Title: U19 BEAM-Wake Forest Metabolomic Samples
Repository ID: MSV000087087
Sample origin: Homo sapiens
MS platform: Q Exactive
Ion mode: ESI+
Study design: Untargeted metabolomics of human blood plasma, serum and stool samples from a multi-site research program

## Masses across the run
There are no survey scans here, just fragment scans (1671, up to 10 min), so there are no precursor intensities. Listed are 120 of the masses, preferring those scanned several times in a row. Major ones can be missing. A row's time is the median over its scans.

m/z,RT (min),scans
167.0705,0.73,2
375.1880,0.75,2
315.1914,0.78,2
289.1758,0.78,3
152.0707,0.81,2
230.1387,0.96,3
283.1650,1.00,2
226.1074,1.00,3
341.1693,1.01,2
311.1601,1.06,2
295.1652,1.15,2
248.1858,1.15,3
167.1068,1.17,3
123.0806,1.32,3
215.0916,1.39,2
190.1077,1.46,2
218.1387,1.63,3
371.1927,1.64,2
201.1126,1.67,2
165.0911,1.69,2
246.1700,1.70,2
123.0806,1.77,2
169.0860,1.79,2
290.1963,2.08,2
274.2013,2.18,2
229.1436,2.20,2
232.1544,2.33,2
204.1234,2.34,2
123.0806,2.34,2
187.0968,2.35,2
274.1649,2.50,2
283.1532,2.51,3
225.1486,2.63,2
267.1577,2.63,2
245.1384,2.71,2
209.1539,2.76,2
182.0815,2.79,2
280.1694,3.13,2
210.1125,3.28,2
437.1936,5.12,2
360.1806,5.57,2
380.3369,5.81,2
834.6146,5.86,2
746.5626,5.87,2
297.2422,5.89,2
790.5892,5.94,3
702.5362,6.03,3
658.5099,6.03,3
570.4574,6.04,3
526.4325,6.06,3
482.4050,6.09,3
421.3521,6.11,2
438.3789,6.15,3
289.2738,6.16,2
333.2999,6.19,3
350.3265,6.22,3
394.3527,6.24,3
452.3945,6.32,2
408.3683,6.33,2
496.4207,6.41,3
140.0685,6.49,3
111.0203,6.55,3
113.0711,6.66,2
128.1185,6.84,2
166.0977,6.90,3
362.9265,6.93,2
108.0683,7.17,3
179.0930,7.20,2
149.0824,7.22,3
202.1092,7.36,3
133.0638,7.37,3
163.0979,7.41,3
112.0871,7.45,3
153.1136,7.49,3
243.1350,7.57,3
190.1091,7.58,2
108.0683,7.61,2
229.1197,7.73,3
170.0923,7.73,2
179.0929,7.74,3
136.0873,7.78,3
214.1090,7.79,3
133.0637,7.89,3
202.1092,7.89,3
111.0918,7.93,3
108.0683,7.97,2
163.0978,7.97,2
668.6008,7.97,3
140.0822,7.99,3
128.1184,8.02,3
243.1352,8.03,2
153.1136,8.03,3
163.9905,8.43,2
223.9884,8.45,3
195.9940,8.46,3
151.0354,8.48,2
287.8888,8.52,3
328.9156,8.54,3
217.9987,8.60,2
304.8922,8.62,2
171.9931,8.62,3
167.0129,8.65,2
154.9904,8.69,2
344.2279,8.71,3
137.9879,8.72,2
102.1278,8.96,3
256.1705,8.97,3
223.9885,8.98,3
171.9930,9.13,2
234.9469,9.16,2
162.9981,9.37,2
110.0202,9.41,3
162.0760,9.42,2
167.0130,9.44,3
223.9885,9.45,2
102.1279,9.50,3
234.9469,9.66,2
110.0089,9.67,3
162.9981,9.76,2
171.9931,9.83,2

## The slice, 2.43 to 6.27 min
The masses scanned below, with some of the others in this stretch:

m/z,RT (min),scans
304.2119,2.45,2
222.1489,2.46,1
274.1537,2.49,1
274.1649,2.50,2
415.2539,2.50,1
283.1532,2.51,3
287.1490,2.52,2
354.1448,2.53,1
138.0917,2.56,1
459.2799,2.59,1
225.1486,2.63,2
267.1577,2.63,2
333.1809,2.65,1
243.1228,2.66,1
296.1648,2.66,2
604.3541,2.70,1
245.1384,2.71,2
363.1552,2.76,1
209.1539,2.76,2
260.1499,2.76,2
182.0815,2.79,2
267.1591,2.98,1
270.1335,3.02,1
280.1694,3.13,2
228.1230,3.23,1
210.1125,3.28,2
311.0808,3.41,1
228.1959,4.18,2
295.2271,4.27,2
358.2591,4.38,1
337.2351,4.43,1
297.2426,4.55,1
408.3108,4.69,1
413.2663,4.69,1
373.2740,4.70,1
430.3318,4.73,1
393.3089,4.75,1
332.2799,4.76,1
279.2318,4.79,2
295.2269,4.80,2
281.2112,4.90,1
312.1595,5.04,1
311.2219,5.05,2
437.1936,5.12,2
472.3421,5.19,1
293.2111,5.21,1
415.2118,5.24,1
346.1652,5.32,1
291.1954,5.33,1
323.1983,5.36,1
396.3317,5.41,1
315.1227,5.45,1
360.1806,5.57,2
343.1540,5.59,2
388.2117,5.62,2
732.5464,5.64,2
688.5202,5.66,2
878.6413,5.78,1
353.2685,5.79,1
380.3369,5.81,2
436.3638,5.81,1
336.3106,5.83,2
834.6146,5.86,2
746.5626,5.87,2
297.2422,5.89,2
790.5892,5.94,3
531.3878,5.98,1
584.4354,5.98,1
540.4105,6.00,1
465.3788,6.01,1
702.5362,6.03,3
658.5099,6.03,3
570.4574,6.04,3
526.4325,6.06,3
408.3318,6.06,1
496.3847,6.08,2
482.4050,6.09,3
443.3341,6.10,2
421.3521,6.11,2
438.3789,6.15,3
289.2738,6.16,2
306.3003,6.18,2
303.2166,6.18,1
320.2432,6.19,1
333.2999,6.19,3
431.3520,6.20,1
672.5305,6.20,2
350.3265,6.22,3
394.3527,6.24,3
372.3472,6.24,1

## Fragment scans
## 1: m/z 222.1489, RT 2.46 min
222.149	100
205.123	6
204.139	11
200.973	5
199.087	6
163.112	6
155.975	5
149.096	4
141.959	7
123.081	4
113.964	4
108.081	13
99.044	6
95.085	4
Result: Best ion formula, uncertain: C13H20NO2+.
Peak assignments: 95.085 = C7H11+; 99.044 = C5H7O2+; 108.081 = C7H10N+; 123.081 = C8H11O+ (C5H9NO lost); 149.096 = C10H13O+ (C3H7NO lost); 163.112 = C11H15O+ (C2H5NO lost); 204.139 = C13H18NO+ (H2O lost); 205.123 = C13H17O2+ (NH3 lost); 222.149 = precursor

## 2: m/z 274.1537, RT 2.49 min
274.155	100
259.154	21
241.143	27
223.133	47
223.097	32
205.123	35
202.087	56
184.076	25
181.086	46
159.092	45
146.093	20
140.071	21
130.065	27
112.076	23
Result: Fragments with one fitting formula: 159.092 C10H11N2+, 146.093 C5H12N3O2+, 140.071 C7H10NO2+, 130.065 C9H8N+, 112.076 C6H10NO+. Commonly read as 159.092 (tryptophan immonium), 130.065 (indole methylene), though other structures fit.

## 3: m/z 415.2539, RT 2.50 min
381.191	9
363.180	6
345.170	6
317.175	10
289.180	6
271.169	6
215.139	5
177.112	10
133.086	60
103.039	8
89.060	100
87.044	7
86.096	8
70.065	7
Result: Likely Nonaethylene glycol, OCCOCCOCCOCCOCCOCCOCCOCCOCCO (C18H38O10, [M+H]+).
Structure candidates for C18H38O10 [M+H]+, most likely first: Nonaethylene glycol, OCCOCCOCCOCCOCCOCCOCCOCCOCCO (0.71); something else (0.29)
Peak assignments: 87.044 = C4H7O2+; 89.060 = C4H9O2+ (*CCOCCO); 103.039 = C4H7O3+; 133.086 = C6H13O3+ (*CCOCCOCCO); 177.112 = C8H17O4+ (*CCOCCOCCOCCO)

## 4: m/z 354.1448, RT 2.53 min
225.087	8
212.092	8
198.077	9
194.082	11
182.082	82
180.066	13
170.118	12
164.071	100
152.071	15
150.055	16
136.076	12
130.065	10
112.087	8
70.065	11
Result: Likely formula C19H19N3O4 ([M+H]+, ion C19H20N3O4+).
Structure candidates for C19H19N3O4 [M+H]+, most likely first: Cc1ncc(CO)c(C2NC(C(=O)O)Cc3c2[nH]c2ccccc32)c1O (0.12); something else (0.88)
Peak assignments: 70.065 = C4H8N+; 112.087 = C5H10N3+; 130.065 = C9H8N+; 136.076 = C8H10NO+; 150.055 = C8H8NO2+; 152.071 = C8H10NO2+; 164.071 = C9H10NO2+; 180.066 = C9H10NO3+; 182.082 = C9H12NO3+; 194.082 = C10H12NO3+; 198.077 = C9H12NO4+; 212.092 = C10H14NO4+; 225.087 = C10H13N2O4+

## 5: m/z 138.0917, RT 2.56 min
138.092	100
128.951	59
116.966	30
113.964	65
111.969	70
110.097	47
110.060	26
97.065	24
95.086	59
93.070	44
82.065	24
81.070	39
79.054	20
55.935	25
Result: Composition C8H12NO+; not identified further.
Peak assignments: 79.054 = C6H7+ (C2H5NO lost); 81.070 = C6H9+ (C2H3NO lost); 82.065 = C5H8N+ (C3H4O lost); 93.070 = C7H9+ (CH3NO lost); 95.086 = C7H11+ (HNCO lost); 97.065 = C6H9O+ (C2H3N lost); 110.060 = C6H8NO+ (C2H4 lost); 110.097 = C7H12N+ (CO lost); 138.092 = precursor

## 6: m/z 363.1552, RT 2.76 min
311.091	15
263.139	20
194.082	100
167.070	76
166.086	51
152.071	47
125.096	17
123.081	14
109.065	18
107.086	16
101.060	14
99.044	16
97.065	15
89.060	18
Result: Likely formula C18H22N2O6 ([M+H]+, ion C18H23N2O6+). This scan alone may not settle the call.
Peak assignments: 89.060 = C4H9O2+; 97.065 = C6H9O+; 99.044 = C5H7O2+; 101.060 = C5H9O2+; 107.086 = C8H11+; 109.065 = C7H9O+; 123.081 = C8H11O+; 125.096 = C8H13O+; 152.071 = C8H10NO2+; 166.086 = C9H12NO2+; 167.070 = C9H11O3+; 194.082 = C10H12NO3+; 263.139 = C14H19N2O3+

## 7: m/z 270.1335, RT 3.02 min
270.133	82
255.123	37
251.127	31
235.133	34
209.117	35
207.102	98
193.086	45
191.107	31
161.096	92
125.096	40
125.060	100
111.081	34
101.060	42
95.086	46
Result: Best ion formula, uncertain: C13H20NO5+.
Peak assignments: 95.086 = C7H11+; 101.060 = C5H9O2+; 111.081 = C7H11O+; 125.060 = C7H9O2+; 125.096 = C8H13O+; 161.096 = C11H13O+; 191.107 = C12H15O2+ (CH5NO3 lost); 193.086 = C11H13O3+ (C2H7NO2 lost); 207.102 = C12H15O3+ (CH5NO2 lost); 209.117 = C12H17O3+ (CH3NO2 lost); 270.133 = precursor

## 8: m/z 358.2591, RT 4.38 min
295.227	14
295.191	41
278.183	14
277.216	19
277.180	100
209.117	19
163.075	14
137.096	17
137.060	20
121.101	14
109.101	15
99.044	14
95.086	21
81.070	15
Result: Best ion formula, uncertain: C19H36NO5+.
Peak assignments: 81.070 = C6H9+; 95.086 = C7H11+; 99.044 = C5H7O2+; 109.101 = C8H13+; 121.101 = C9H13+; 137.060 = C8H9O2+; 137.096 = C9H13O+; 163.075 = C10H11O2+; 277.180 = C17H25O3+; 277.216 = C18H29O2+; 295.191 = C17H27O4+; 295.227 = C18H31O3+ (CH5NO2 lost)

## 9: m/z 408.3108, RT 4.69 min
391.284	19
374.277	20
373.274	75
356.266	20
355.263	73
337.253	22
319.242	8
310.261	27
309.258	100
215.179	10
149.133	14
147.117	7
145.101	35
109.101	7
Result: [M+NH4]+ of C24H38O4. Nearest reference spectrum 12-Ketolithocholic acid, CC(CCC(=O)O)C1CCC2C3CCC4CC(O)CCC4(C)C3CC(=O)C12C; the fit is partial, so an isomer is as likely. Belongs to Lipids and lipid-like molecules / Steroids and steroid derivatives.
Peak assignments: 109.101 = C8H13+; 145.101 = C11H13+; 147.117 = C11H15+; 149.133 = C11H17+; 215.179 = C16H23+; 309.258 = C23H33+; 337.253 = C24H33O+; 355.263 = C24H35O2+ (2 H2O + NH3 lost); 373.274 = C24H37O3+ (H2O + NH3 lost); 391.284 = C24H39O4+ (NH3 lost)

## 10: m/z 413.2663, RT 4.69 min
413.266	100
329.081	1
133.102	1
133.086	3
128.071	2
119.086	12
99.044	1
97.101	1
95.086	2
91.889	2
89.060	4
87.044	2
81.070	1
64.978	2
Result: Comes out with scan 9, and the two masses fit one molecule, C24H38O4, as [M+NH4]+ there and [M+Na]+ here. That would make the ion C24H38NaO4+.
Peak assignments: 81.070 = C6H9+; 87.044 = C4H7O2+; 95.086 = C7H11+; 97.101 = C7H13+; 99.044 = C5H7O2+; 119.086 = C9H11+; 133.102 = C10H13+; 413.266 = precursor

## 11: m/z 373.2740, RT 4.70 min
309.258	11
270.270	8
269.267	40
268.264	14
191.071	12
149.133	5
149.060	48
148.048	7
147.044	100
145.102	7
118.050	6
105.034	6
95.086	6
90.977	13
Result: Composition C24H37O3+; not identified further. Class: Steroids and steroid derivatives.
Structure candidates, most likely first: CC(CCC(=O)O)C1CCC2C3CCC4CC=CCC4(C)C3CC(=O)C12C as [M+H]+ (in silico) (0.06); 12-Ketolithocholic acid, CC(CCC(=O)O)C1CCC2C3CCC4CC(O)CCC4(C)C3CC(=O)C12C as [M+H-H2O]+ (0.04); something else (0.90)
Peak assignments: 95.086 = C7H11+; 105.034 = C7H5O+; 145.102 = C11H13+; 147.044 = C9H7O2+; 149.060 = C9H9O2+; 149.133 = C11H17+; 191.071 = C11H11O3+; 309.258 = C23H33+ (CH2O2 + H2O lost)

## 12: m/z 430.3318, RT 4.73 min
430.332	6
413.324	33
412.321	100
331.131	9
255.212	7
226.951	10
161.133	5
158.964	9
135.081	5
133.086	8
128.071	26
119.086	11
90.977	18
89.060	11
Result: Likely formula C27H43NO3 ([M+H]+, ion C27H44NO3+).
Peak assignments: 119.086 = C9H11+; 128.071 = C6H10NO2+; 135.081 = C9H11O+; 161.133 = C12H17+; 255.212 = C19H27+; 412.321 = C27H42NO2+ (H2O lost); 430.332 = precursor

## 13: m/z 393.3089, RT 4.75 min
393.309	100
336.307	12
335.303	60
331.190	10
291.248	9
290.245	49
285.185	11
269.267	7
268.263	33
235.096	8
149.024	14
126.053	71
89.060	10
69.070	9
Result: [M+Na]+ of C21H42N2O3; a weak lead is Myristamidopropyl betaine, CCCCCCCCCCCCCC(=O)NCCC[N+](C)(C)CC(=O)[O-] or something close to it. Class: Carboxylic acids and derivatives.
Peak assignments: 69.070 = C5H9+; 126.053 = C4H9NNaO2+; 268.263 = C17H34NO+; 290.245 = C17H33NNaO+; 335.303 = C19H40N2NaO+ (C2H2O2 lost); 393.309 = precursor

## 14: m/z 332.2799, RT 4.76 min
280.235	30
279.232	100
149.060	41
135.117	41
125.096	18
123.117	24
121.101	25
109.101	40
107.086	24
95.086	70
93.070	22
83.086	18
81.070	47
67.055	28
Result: Likely formula C18H34O4 ([M+NH4]+, ion C18H38NO4+).
Peak assignments: 67.055 = C5H7+; 81.070 = C6H9+; 83.086 = C6H11+; 93.070 = C7H9+; 95.086 = C7H11+; 107.086 = C8H11+; 109.101 = C8H13+; 121.101 = C9H13+; 123.117 = C9H15+; 125.096 = C8H13O+; 135.117 = C10H15+; 279.232 = C18H31O2+ (2 H2O + NH3 lost)

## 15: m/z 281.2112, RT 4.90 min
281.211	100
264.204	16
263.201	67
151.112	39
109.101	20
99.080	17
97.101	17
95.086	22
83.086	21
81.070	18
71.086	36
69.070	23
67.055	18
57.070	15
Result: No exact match. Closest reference: FA 18:3;O ([M+H]+ 295.2268), shifted by -14.0157 (-CH2). Likely C17H28O3, observed as [M+H]+. Reads as one CH2 fewer (demethylated form or lower homolog). The scaffold is a hypothesis.
Peak assignments: 57.070 = C4H9+; 67.055 = C5H7+; 69.070 = C5H9+; 71.086 = C5H11+; 81.070 = C6H9+; 83.086 = C6H11+; 95.086 = C7H11+; 97.101 = C7H13+; 99.080 = C6H11O+; 109.101 = C8H13+; 151.112 = C10H15O+; 263.201 = C17H27O2+ (H2O lost); 281.211 = precursor

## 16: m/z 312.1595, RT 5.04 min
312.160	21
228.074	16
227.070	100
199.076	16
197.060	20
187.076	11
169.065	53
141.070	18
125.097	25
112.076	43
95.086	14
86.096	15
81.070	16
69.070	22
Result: Composition C19H22NO3+; not identified further. Class: Benzodioxoles.
Peak assignments: 69.070 = C5H9+; 81.070 = C6H9+; 86.096 = C5H12N+; 95.086 = C7H11+; 112.076 = C6H10NO+; 125.097 = C8H13O+; 141.070 = C11H9+; 169.065 = C12H9O+; 187.076 = C12H11O2+; 197.060 = C13H9O2+; 199.076 = C13H11O2+; 227.070 = C14H11O3+ (C5H11N lost); 312.160 = precursor

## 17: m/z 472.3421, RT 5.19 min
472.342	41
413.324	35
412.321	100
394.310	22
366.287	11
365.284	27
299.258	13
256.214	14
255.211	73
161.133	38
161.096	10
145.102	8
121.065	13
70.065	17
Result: Composition C29H46NO4+; not identified further. Class: Steroids and steroid derivatives.
Peak assignments: 70.065 = C4H8N+; 121.065 = C8H9O+; 145.102 = C11H13+; 161.096 = C11H13O+; 161.133 = C12H17+; 255.211 = C19H27+; 299.258 = C18H35O3+; 365.284 = C26H37O+; 394.310 = C27H40NO+ (C2H6O3 lost); 412.321 = C27H42NO2+ (C2H4O2 lost); 472.342 = precursor

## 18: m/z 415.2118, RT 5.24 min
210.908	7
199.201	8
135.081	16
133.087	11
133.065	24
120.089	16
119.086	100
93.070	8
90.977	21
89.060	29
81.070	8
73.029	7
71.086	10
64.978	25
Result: Composition C24H31O6+; not identified further.
Peak assignments: 71.086 = C5H11+; 73.029 = C3H5O2+; 81.070 = C6H9+; 93.070 = C7H9+; 119.086 = C9H11+; 133.065 = C9H9O+; 135.081 = C9H11O+

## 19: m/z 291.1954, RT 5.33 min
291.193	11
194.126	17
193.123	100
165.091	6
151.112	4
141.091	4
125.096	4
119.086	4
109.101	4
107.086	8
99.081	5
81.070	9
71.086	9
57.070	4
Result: Composition C18H27O3+; not identified further.
Peak assignments: 71.086 = C5H11+; 81.070 = C6H9+; 99.081 = C6H11O+; 107.086 = C8H11+; 141.091 = C8H13O2+; 151.112 = C10H15O+; 165.091 = C10H13O2+; 193.123 = C12H17O2+ (C6H10O lost); 291.193 = precursor

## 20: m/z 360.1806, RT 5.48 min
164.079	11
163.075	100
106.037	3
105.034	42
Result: [M+NH4]+ of C20H22O5; best candidate, uncertain: Di(propylene glycol) dibenzoate, CC(COCC(C)OC(=O)c1ccccc1)OC(=O)c1ccccc1. Class: Benzene and substituted derivatives.
Structure candidates for C20H22O5 [M+NH4]+, most likely first: Di(propylene glycol) dibenzoate, CC(COCC(C)OC(=O)c1ccccc1)OC(=O)c1ccccc1 (0.63); 2-(2-benzoyloxypropoxy)propyl benzoate, CC(COC(=O)c1ccccc1)OCC(C)OC(=O)c1ccccc1 (0.14); 2-(1-benzoyloxypropan-2-yloxy)propyl benzoate, CC(COC(=O)c1ccccc1)OC(C)COC(=O)c1ccccc1 (0.06); 3-(3-benzoyloxypropoxy)propyl benzoate, O=C(OCCCOCCCOC(=O)c1ccccc1)c1ccccc1 (0.04); something else (0.13)
Peak assignments: 105.034 = C7H5O+; 163.075 = C10H11O2+

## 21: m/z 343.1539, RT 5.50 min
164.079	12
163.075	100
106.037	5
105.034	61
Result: Elutes with scan 20, and the two masses fit one molecule, C20H22O5, as [M+NH4]+ there and [M+H]+ here. So this ion is probably C20H23O5+.
Peak assignments: 105.034 = C7H5O+; 163.075 = C10H11O2+

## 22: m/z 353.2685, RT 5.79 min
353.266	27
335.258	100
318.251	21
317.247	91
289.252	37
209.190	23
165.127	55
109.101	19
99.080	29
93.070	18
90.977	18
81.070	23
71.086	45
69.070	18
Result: Composition C21H37O4+; not identified further.
Peak assignments: 69.070 = C5H9+; 71.086 = C5H11+; 81.070 = C6H9+; 93.070 = C7H9+; 99.080 = C6H11O+; 109.101 = C8H13+; 165.127 = C11H17O+; 209.190 = C14H25O+; 289.252 = C20H33O+ (CH2O2 + H2O lost); 317.247 = C21H33O2+ (2 H2O lost); 335.258 = C21H35O3+ (H2O lost); 353.266 = precursor

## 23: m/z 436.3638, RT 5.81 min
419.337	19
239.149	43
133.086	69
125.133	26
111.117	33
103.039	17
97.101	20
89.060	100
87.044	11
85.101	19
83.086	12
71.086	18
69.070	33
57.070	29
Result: Likely formula C23H46O6 ([M+NH4]+, ion C23H50NO6+). Class: Organooxygen compounds.
Structure candidates for C23H46O6 [M+NH4]+, most likely first: CCCCCCCCCCCC1COCCOCCOCCOCCOCCO1 (in silico) (0.07); CCCCCCCCCCCC=COCCOCCOCCOCCOCCO (in silico) (0.05); something else (0.88)
Peak assignments: 57.070 = C4H9+; 69.070 = C5H9+; 71.086 = C5H11+; 83.086 = C6H11+; 85.101 = C6H13+; 87.044 = C4H7O2+; 97.101 = C7H13+; 103.039 = C4H7O3+; 111.117 = C8H15+; 125.133 = C9H17+; 239.149 = C10H23O6+; 419.337 = C23H47O6+ (NH3 lost)

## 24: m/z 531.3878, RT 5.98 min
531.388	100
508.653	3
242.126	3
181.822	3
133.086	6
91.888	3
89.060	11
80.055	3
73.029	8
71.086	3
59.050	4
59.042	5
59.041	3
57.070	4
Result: Composition C27H56NaO8+; not identified further. This ion alone may not settle the call.

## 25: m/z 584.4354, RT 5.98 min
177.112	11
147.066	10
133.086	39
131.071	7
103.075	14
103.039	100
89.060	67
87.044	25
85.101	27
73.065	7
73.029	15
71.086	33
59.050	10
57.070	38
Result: Likely formula C29H58O10 ([M+NH4]+, ion C29H62NO10+).
Structure candidates for C29H58O10 [M+NH4]+, most likely first: CCCCCCCCCCCCCOCCOCCOCCOCCOCCOCCOCCOCC(=O)O (0.50); something else (0.50)
Peak assignments: 57.070 = C4H9+; 59.050 = C3H7O+; 71.086 = C5H11+; 73.029 = C3H5O2+; 73.065 = C4H9O+; 85.101 = C6H13+; 87.044 = C4H7O2+; 89.060 = C4H9O2+; 103.039 = C4H7O3+; 103.075 = C5H11O2+; 131.071 = C6H11O3+; 133.086 = C6H13O3+; 147.066 = C6H11O4+; 177.112 = C8H17O4+

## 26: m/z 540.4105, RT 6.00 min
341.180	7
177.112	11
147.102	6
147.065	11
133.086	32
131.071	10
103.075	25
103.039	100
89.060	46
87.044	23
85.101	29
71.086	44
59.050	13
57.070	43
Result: [M+NH4]+ of C27H54O9; a weak lead is CCCCCCCCCCCCCOCCOCCOCCOCCOCCOCCOCC(=O)O or something close to it.
Peak assignments: 57.070 = C4H9+; 59.050 = C3H7O+; 71.086 = C5H11+; 85.101 = C6H13+; 87.044 = C4H7O2+; 89.060 = C4H9O2+; 103.039 = C4H7O3+; 103.075 = C5H11O2+; 131.071 = C6H11O3+; 133.086 = C6H13O3+; 147.065 = C6H11O4+; 147.102 = C7H15O3+; 177.112 = C8H17O4+; 341.180 = C14H29O9+

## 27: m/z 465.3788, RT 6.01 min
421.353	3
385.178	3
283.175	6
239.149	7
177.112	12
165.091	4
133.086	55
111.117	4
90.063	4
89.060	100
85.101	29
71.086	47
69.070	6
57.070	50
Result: Likely formula C25H52O7 ([M+H]+, ion C25H53O7+). Class: Organooxygen compounds.
Peak assignments: 57.070 = C4H9+; 69.070 = C5H9+; 71.086 = C5H11+; 85.101 = C6H13+; 111.117 = C8H15+; 239.149 = C10H23O6+; 283.175 = C12H27O7+

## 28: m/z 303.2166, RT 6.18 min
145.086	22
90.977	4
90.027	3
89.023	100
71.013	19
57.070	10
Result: [M+H]+ of C16H30O5; best candidate, uncertain: dibutyl 2-butoxybutanedioate, CCCCOC(=O)CC(OCCCC)C(=O)OCCCC.
Structure candidates for C16H30O5 [M+H]+, most likely first: dibutyl 2-butoxybutanedioate, CCCCOC(=O)CC(OCCCC)C(=O)OCCCC (0.60); bis(2-methylpropyl) 2-(2-methylpropoxy)butanedioate, CC(C)COC(=O)CC(OCC(C)C)C(=O)OCC(C)C (0.09); something else (0.31)
Peak assignments: 57.070 = C4H9+; 71.013 = C3H3O2+; 89.023 = C3H5O3+; 145.086 = C7H13O3+

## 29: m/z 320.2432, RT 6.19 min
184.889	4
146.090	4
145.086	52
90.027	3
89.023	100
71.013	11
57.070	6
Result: Comes out with scan 28, and the two masses fit one molecule, C16H30O5, as [M+H]+ there and [M+NH4]+ here. [M+NH4]+ of C16H30O5; best candidate, uncertain: dibutyl 2-butoxybutanedioate, CCCCOC(=O)CC(OCCCC)C(=O)OCCCC.
Structure candidates for C16H30O5 [M+NH4]+, most likely first: dibutyl 2-butoxybutanedioate, CCCCOC(=O)CC(OCCCC)C(=O)OCCCC (0.55); bis(2-methylpropyl) 2-(2-methylpropoxy)butanedioate, CC(C)COC(=O)CC(OCC(C)C)C(=O)OCC(C)C (0.15); bis(2-methylpropyl) 2-butoxybutanedioate, CCCCOC(CC(=O)OCC(C)C)C(=O)OCC(C)C (0.04); something else (0.26)
Peak assignments: 57.070 = C4H9+; 71.013 = C3H3O2+; 89.023 = C3H5O3+; 145.086 = C7H13O3+

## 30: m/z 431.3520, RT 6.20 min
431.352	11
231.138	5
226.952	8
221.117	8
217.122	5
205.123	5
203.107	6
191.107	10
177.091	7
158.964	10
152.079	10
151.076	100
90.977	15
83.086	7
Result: Composition C28H47O3+; not identified further. Class: Prenol lipids.
Peak assignments: 83.086 = C6H11+; 151.076 = C9H11O2+; 177.091 = C11H13O2+; 191.107 = C12H15O2+; 203.107 = C13H15O2+; 205.123 = C13H17O2+; 217.122 = C14H17O2+; 221.117 = C13H17O3+; 231.138 = C15H19O2+; 431.352 = precursor

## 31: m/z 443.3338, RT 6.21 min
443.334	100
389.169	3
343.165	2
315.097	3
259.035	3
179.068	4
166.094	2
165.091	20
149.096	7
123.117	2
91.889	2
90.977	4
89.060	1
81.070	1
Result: Likely formula C23H48O6 ([M+Na]+, ion C23H48NaO6+). Class: Organooxygen compounds. This ion alone may not settle the call.
Peak assignments: 81.070 = C6H9+; 123.117 = C9H15+; 149.096 = C10H13O+; 165.091 = C10H13O2+; 443.334 = precursor

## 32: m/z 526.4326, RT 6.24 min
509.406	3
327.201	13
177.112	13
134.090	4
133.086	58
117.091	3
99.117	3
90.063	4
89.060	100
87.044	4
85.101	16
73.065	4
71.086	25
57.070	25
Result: [M+NH4]+ of C27H56O8; a weak lead is CCCCCCCCCCCCCOCCOCCOCCOCCOCCOCCOCCO or something close to it. Class: Organooxygen compounds.
Peak assignments: 57.070 = C4H9+; 71.086 = C5H11+; 85.101 = C6H13+; 327.201 = C14H31O8+

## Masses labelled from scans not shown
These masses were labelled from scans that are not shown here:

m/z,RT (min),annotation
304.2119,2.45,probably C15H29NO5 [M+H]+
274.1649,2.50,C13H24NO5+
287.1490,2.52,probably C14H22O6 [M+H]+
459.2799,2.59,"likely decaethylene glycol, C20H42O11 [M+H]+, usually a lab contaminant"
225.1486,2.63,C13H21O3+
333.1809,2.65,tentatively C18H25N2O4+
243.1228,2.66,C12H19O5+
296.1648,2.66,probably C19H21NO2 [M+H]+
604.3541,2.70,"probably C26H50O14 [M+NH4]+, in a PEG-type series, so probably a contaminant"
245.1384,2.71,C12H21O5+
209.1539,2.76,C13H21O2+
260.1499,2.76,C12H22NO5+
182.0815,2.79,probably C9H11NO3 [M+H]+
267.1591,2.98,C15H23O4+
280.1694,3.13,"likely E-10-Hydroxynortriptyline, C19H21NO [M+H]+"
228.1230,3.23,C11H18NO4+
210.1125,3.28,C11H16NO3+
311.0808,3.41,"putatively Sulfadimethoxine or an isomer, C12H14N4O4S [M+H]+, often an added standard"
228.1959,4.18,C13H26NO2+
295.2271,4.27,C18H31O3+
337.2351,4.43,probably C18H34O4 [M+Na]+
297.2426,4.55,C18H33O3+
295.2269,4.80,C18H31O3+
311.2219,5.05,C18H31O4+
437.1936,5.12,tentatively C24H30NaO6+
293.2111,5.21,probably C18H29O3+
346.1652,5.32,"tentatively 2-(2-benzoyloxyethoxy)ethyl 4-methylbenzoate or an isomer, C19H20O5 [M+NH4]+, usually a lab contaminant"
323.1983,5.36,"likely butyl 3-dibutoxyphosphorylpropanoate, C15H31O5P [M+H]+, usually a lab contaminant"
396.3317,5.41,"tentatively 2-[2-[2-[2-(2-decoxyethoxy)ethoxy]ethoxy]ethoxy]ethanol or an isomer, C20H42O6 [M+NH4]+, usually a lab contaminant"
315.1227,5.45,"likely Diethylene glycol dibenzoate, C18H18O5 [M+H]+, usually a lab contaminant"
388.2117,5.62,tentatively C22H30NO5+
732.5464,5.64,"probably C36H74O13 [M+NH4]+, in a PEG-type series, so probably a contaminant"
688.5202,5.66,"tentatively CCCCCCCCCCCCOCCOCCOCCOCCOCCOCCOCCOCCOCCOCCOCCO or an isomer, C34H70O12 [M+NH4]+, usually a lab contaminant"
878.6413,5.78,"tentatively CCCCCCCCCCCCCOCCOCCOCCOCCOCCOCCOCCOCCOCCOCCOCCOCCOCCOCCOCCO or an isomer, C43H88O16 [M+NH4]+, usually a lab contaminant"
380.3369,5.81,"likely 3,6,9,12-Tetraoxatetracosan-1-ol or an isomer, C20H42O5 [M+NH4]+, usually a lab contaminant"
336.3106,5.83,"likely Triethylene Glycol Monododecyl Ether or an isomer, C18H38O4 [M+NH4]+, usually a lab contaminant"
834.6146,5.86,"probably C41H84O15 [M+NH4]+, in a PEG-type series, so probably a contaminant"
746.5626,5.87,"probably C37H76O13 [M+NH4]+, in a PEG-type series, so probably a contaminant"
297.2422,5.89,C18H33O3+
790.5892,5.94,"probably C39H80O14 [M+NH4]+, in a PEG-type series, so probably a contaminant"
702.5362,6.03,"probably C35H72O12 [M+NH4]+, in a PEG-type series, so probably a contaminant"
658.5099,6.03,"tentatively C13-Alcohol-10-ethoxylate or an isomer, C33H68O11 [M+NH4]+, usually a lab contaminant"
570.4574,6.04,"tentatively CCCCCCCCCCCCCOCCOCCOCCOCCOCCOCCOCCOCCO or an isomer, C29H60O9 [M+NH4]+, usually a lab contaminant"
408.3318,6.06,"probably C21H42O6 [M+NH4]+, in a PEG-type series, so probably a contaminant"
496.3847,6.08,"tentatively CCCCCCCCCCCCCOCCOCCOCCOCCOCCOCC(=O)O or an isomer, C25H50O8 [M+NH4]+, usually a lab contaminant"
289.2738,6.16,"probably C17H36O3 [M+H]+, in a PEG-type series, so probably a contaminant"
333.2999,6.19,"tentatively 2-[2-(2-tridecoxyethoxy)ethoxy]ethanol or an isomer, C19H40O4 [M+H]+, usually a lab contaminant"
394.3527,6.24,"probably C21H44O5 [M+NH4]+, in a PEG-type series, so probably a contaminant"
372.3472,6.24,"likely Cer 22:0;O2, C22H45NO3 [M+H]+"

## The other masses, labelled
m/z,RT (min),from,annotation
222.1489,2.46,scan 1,tentatively C13H20NO2+
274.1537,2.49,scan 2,unassigned
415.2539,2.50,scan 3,"likely Nonaethylene glycol, C18H38O10 [M+H]+, usually a lab contaminant"
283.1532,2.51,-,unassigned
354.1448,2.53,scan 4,probably C19H19N3O4 [M+H]+
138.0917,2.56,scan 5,C8H12NO+
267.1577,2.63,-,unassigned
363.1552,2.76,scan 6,probably C18H22N2O6 [M+H]+
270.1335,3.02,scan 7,tentatively C13H20NO5+
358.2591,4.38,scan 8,tentatively C19H36NO5+
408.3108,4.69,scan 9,"tentatively 12-Ketolithocholic acid or an isomer, C24H38O4 [M+NH4]+"
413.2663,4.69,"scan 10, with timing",probably [M+Na]+ of the molecule that gives 408.3108 (tentatively 12-Ketolithocholic acid or an isomer)
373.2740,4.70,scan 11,C24H37O3+
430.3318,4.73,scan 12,probably C27H43NO3 [M+H]+
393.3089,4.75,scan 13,"tentatively Myristamidopropyl betaine or an isomer, C21H42N2O3 [M+Na]+, usually a lab contaminant"
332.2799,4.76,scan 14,probably C18H34O4 [M+NH4]+
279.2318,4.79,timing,probably [M+H-2H2O]+ of the molecule that gives 332.2799 (C18H34O4)
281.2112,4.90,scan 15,probably C17H28O3 [M+H]+
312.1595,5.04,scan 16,C19H22NO3+
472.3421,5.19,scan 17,C29H46NO4+
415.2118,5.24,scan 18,C24H31O6+
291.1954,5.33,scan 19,C18H27O3+
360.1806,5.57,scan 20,"tentatively Di(propylene glycol) dibenzoate, C20H22O5 [M+NH4]+, usually a lab contaminant"
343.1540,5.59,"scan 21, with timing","probably [M+H]+ of the molecule that gives 360.1806 (tentatively Di(propylene glycol) dibenzoate), usually a lab contaminant"
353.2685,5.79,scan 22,C21H37O4+
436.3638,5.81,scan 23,probably C23H46O6 [M+NH4]+
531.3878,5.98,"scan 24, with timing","probably [M+Na]+ of the molecule that gives 526.4325 (tentatively CCCCCCCCCCCCCOCCOCCOCCOCCOCCOCCOCCO or an isomer), usually a lab contaminant"
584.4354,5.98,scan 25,"probably C29H58O10 [M+NH4]+, in a PEG-type series, so probably a contaminant"
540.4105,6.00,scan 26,"tentatively CCCCCCCCCCCCCOCCOCCOCCOCCOCCOCCOCC(=O)O or an isomer, C27H54O9 [M+NH4]+, usually a lab contaminant"
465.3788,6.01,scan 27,"probably C25H52O7 [M+H]+, in a PEG-type series, so probably a contaminant"
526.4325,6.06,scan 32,"tentatively CCCCCCCCCCCCCOCCOCCOCCOCCOCCOCCOCCO or an isomer, C27H56O8 [M+NH4]+, usually a lab contaminant"
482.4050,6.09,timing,"probably [M+NH4]+ of the molecule that gives 465.3788 (C25H52O7), in a PEG-type series, so probably a contaminant"
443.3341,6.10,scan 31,probably C23H48O6 [M+Na]+
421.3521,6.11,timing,probably [M+H]+ of the molecule that gives 443.3341 (C23H48O6)
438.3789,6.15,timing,probably [M+NH4]+ of the molecule that gives 443.3341 (C23H48O6)
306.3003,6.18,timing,"probably [M+NH4]+ of the molecule that gives 289.2738 (C17H36O3), in a PEG-type series, so probably a contaminant"
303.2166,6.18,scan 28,"tentatively dibutyl 2-butoxybutanedioate, C16H30O5 [M+H]+, usually a lab contaminant"
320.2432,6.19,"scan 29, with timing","probably [M+NH4]+ of the molecule that gives 303.2166 (tentatively dibutyl 2-butoxybutanedioate), usually a lab contaminant"
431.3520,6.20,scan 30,C28H47O3+
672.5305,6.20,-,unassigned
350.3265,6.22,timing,"probably [M+NH4]+ of the molecule that gives 333.2999 (tentatively 2-[2-(2-tridecoxyethoxy)ethoxy]ethanol or an isomer), usually a lab contaminant"

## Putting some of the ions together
- At 4.69 min, 2 masses probably come from one molecule, tentatively 12-Ketolithocholic acid or an isomer (C24H38O4): 408.3108 [M+NH4]+ and 413.2663 [M+Na]+.
- At 4.76 min, 2 masses probably come from one molecule, C18H34O4: 332.2799 [M+NH4]+ and 279.2318 [M+H-2H2O]+.
- At 5.57 min, 2 masses probably come from one molecule, tentatively Di(propylene glycol) dibenzoate (C20H22O5), usually a lab contaminant: 360.1806 [M+NH4]+ and 343.1540 [M+H]+.
- At 6.01 min, 2 masses probably come from one molecule, C25H52O7, in a PEG-type series, so probably a contaminant: 465.3788 [M+H]+ and 482.4050 [M+NH4]+.
- At 6.06 min, 2 masses probably come from one molecule, tentatively CCCCCCCCCCCCCOCCOCCOCCOCCOCCOCCOCCO or an isomer (C27H56O8), usually a lab contaminant: 526.4325 [M+NH4]+ and 531.3878 [M+Na]+.
- At 6.10 min, 3 masses probably come from one molecule, C23H48O6: 443.3341 [M+Na]+, 421.3521 [M+H]+ and 438.3789 [M+NH4]+.
- At 6.16 min, 2 masses probably come from one molecule, C17H36O3, in a PEG-type series, so probably a contaminant: 289.2738 [M+H]+ and 306.3003 [M+NH4]+.
- At 6.18 min, 2 masses probably come from one molecule, tentatively dibutyl 2-butoxybutanedioate (C16H30O5), usually a lab contaminant: 303.2166 [M+H]+ and 320.2432 [M+NH4]+.
- At 6.19 min, 2 masses probably come from one molecule, tentatively 2-[2-(2-tridecoxyethoxy)ethoxy]ethanol or an isomer (C19H40O4), usually a lab contaminant: 333.2999 [M+H]+ and 350.3265 [M+NH4]+.